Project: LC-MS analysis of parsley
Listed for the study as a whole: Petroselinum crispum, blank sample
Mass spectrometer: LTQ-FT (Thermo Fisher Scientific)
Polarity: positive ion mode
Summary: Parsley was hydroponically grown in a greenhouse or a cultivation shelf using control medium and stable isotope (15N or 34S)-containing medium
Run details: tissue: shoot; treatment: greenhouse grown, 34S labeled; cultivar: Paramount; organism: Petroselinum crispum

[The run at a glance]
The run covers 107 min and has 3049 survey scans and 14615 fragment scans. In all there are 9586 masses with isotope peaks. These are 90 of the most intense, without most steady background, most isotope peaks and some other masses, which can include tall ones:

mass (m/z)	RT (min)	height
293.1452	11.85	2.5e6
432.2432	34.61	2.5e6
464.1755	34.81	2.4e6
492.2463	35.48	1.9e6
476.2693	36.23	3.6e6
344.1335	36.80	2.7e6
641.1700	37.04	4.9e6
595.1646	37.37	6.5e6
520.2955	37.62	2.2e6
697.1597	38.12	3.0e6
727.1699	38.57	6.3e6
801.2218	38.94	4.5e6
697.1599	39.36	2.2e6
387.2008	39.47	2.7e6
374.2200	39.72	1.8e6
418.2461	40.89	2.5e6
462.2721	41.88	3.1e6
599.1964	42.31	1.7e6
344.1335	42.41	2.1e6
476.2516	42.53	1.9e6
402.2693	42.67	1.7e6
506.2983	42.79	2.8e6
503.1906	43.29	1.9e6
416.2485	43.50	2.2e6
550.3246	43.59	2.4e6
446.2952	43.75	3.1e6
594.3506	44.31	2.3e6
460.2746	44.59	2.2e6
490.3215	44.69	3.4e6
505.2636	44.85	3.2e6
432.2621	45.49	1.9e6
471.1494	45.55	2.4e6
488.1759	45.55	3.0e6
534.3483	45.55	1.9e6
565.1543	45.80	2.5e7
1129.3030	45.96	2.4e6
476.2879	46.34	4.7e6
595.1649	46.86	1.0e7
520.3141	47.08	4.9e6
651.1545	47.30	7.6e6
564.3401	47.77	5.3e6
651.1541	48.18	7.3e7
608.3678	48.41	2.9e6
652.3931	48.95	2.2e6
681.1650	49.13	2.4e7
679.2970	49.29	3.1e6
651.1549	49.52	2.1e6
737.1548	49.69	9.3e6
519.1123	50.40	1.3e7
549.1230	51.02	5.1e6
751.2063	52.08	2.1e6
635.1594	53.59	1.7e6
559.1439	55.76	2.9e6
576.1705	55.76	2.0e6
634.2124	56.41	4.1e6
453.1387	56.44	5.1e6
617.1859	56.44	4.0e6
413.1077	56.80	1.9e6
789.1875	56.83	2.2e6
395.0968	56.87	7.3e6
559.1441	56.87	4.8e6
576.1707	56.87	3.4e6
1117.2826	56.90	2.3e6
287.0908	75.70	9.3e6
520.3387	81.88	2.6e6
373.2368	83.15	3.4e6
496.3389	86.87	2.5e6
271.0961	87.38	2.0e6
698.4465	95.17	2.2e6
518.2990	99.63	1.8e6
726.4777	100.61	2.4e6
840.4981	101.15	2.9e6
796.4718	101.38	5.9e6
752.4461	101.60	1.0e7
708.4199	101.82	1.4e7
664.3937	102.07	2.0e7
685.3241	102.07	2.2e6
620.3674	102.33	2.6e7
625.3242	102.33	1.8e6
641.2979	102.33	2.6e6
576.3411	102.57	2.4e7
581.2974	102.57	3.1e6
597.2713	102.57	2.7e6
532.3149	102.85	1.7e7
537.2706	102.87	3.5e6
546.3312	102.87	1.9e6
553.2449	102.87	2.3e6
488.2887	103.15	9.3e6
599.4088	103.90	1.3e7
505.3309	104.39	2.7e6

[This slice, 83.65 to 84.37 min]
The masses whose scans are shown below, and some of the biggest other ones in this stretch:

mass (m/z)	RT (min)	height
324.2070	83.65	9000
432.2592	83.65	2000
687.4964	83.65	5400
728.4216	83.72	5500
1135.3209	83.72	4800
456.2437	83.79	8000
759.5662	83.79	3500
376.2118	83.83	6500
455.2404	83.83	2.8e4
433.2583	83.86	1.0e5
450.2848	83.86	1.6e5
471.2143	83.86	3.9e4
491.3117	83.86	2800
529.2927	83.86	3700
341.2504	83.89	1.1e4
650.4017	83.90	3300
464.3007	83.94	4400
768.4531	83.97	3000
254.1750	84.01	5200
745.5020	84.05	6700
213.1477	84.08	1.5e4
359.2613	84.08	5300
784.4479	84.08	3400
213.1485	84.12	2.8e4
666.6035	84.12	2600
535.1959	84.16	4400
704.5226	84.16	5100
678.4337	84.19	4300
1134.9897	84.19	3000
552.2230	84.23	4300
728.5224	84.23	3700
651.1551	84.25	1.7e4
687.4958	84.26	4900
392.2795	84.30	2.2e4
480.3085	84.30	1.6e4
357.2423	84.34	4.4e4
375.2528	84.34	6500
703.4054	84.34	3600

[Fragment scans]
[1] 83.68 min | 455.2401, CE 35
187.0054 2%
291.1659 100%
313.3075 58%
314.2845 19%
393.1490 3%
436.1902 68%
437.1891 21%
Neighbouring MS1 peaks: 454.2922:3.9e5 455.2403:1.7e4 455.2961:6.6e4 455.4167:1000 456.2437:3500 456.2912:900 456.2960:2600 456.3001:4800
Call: Best ion formula, uncertain: C25H36NaO6+. This scan alone may not settle the call. Much of the strong signal is not assigned to this ion. The spectrum may be mixed.

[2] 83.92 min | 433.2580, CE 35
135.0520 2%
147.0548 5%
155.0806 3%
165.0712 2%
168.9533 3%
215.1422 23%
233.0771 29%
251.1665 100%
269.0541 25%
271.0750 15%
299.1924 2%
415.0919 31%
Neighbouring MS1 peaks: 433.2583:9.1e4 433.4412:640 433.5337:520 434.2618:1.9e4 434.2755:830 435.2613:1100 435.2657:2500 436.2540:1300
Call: This mass peaks at the same time as that of scan 1, and together they fit one molecule, C25H36O6, as [M+Na]+ there and [M+H]+ here. So this ion is probably C25H37O6+.

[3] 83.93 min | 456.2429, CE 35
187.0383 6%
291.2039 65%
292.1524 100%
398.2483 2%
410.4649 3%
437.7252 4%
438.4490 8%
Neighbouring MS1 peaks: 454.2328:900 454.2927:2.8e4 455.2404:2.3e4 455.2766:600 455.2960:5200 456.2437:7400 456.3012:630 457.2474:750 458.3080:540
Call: Best ion formula, uncertain: C25H36NaO6+. What was isolated is the M+1 isotope of that ion.

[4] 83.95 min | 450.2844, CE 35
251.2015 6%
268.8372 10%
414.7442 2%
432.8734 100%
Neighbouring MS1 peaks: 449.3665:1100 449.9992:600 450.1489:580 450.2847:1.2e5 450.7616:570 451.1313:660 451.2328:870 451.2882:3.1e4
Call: This mass peaks at the same time as that of scan 1, and the two masses fit one molecule, C25H36O6, as [M+Na]+ there and [M+NH4]+ here. So this ion is probably C25H40NO6+.

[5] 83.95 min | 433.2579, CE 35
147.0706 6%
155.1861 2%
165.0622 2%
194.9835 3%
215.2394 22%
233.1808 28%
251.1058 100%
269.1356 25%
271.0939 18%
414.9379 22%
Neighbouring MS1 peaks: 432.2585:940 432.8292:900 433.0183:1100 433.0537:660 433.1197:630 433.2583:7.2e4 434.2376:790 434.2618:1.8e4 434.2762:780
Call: This mass peaks at the same time as that of scan 1, and together they fit one molecule, C25H36O6, as [M+Na]+ there and [M+H]+ here. So this ion is probably C25H37O6+.

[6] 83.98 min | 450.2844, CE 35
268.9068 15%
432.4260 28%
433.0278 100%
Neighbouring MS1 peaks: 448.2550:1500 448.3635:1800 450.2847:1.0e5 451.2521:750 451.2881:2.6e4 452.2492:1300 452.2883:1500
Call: This mass peaks at the same time as that of scan 1, and together they fit one molecule, C25H36O6, as [M+Na]+ there and [M+NH4]+ here. That would make the ion C25H40NO6+.

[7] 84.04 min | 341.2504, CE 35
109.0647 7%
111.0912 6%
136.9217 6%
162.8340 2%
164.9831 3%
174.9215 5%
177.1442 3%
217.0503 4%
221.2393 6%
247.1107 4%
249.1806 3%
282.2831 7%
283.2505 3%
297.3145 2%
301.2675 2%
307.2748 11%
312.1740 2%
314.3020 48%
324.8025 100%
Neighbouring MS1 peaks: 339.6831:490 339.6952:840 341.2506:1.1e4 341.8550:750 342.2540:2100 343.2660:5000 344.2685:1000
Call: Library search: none. Formula: undetermined.

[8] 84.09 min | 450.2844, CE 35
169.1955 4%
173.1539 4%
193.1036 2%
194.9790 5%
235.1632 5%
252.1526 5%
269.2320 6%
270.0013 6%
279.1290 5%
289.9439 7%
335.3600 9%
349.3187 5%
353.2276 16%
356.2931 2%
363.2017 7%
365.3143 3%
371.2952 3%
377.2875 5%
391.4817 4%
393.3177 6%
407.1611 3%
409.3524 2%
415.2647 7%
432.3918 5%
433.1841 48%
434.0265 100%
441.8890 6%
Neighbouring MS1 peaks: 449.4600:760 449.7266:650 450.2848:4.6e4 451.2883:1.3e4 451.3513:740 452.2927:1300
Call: This mass peaks at the same time as that of scan 1, and together they fit one molecule, C25H36O6, as [M+Na]+ there and [M+NH4]+ here. That would make the ion C25H40NO6+.

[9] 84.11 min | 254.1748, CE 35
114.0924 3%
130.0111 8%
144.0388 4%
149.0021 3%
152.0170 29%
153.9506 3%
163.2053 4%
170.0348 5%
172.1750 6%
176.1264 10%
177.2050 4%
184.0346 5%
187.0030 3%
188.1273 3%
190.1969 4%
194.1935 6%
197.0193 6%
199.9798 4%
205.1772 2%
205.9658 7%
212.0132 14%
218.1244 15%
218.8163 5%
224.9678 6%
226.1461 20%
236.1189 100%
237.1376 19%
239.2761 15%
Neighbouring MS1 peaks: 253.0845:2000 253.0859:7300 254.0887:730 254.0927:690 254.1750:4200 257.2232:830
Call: Best ion formula, uncertain: C14H24NO3+. This scan alone may not settle the call. Much of the strong signal is not assigned to this ion.

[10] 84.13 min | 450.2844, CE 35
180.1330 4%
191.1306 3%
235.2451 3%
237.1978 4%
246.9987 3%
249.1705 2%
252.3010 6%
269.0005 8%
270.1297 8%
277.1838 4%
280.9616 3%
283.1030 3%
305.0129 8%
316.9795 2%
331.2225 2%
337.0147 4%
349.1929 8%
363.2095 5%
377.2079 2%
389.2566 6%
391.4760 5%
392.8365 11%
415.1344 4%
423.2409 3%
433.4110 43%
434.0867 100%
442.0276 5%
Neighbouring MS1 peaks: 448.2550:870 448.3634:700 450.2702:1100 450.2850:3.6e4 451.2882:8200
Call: This mass peaks at the same time as that of scan 1, and together they fit one molecule, C25H36O6, as [M+Na]+ there and [M+NH4]+ here. The ion is then C25H40NO6+.

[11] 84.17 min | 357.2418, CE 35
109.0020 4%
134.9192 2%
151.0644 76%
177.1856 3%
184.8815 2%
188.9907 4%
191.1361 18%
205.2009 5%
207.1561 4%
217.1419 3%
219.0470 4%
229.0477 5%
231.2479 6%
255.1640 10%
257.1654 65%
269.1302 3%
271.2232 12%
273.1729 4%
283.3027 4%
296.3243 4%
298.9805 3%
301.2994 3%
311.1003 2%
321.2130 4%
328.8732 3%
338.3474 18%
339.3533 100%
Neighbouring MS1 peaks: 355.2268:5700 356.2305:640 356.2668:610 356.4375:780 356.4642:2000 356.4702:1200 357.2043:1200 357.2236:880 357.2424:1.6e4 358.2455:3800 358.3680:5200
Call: Ion formula C23H33O3+; adduct and structure open. This scan alone may not settle the call. Much of the strong signal is not assigned to this ion.

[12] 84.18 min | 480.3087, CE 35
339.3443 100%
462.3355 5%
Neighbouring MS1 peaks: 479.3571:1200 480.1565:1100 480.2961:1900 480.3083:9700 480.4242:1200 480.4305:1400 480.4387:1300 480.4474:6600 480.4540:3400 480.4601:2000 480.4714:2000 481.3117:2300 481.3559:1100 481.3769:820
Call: Best ion formula, uncertain: C23H47NO7P+. This scan alone may not settle the call. The spectrum may be mixed.

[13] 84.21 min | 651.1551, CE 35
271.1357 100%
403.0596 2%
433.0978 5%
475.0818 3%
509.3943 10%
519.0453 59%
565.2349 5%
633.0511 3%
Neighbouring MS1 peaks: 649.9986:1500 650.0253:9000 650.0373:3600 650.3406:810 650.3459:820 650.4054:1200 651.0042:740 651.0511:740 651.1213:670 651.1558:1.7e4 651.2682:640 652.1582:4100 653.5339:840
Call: Best ion formula, uncertain: C29H31O17+. This scan alone may not settle the call. Much of the strong signal is not assigned to this ion.

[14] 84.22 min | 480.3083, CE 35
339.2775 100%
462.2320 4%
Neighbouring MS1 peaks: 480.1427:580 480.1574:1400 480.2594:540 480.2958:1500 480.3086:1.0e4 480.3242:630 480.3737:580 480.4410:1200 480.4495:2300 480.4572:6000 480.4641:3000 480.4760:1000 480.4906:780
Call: A weak lead: LPE 18:1, C23H46NO7P, [M+H]+. This scan alone may not settle the call. The spectrum may be mixed.

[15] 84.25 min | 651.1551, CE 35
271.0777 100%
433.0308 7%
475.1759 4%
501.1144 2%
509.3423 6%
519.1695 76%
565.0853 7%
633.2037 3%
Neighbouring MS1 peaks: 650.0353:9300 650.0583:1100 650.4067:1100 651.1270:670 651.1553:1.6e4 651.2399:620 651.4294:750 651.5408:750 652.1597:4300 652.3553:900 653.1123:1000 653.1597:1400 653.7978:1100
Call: Ion formula C29H31O17+; adduct and structure open. This scan alone may not settle the call.

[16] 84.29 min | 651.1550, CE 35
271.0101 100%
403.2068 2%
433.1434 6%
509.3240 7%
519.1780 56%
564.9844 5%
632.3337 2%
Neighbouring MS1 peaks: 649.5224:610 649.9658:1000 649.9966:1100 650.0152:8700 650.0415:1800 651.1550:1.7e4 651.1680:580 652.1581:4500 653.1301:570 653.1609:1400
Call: Ion formula C29H31O17+; adduct and structure open. This scan alone may not settle the call.

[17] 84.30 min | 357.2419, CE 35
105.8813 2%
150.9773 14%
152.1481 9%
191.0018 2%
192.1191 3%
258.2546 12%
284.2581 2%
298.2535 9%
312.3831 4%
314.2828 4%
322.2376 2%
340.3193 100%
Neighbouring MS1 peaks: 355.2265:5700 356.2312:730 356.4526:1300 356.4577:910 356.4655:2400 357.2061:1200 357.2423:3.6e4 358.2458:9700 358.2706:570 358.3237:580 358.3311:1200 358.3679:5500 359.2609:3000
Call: Ion formula C23H33O3+; adduct and structure open. This scan alone may not settle the call. Much of the strong signal is not assigned to this ion.

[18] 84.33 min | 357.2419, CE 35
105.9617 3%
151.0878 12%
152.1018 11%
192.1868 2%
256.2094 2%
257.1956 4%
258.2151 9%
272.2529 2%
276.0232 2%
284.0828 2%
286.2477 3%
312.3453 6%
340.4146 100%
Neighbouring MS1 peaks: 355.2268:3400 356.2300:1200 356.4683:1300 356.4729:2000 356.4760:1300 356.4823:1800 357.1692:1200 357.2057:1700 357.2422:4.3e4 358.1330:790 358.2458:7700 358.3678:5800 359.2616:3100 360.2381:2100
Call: Ion formula C23H33O3+; adduct and structure open. This scan alone may not settle the call. Much of the strong signal is not assigned to this ion.

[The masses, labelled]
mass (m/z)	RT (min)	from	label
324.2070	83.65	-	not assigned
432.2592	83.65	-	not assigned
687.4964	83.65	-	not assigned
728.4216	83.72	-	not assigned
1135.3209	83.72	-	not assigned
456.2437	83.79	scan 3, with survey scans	probably an isotope peak of 455.2404
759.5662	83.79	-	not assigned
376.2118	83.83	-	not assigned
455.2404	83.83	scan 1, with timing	probably [M+Na]+ of the molecule that gives 450.2848 (tentatively C25H36O6)
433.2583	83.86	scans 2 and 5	tentatively C25H37O6+
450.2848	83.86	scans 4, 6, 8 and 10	tentatively C25H40NO6+ (the spectrum may be mixed), which with 455.2404 and 471.2143 fits [M+NH4]+ of C25H36O6
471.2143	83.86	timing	probably [M+K]+ of the molecule that gives 450.2848 (tentatively C25H36O6)
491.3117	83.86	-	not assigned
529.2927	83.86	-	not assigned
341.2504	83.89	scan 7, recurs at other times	not assigned (perhaps background, or a peak's tail)
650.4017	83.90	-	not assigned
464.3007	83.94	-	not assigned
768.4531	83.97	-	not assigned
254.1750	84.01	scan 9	tentatively C14H24NO3+ (the spectrum may be mixed)
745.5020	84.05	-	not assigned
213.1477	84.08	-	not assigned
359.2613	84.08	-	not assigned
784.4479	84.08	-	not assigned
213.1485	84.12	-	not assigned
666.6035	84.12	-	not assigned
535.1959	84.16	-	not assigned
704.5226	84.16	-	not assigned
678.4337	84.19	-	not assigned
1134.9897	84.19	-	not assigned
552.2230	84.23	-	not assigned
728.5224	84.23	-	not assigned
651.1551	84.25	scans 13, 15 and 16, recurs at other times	tentatively C29H31O17+ (the spectrum may be mixed) (perhaps background, or a peak's tail)
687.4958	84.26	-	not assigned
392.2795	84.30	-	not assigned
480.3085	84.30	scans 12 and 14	tentatively LPE 18:1, C23H46NO7P [M+H]+ (the spectrum may be mixed)
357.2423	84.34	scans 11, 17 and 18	probably C23H33O3+ (the spectrum may be mixed)
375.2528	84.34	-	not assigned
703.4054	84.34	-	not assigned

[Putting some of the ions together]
- At 83.86 min, 3 masses probably come from one molecule, C25H36O6: 450.2848 [M+NH4]+, 455.2404 [M+Na]+ and 471.2143 [M+K]+.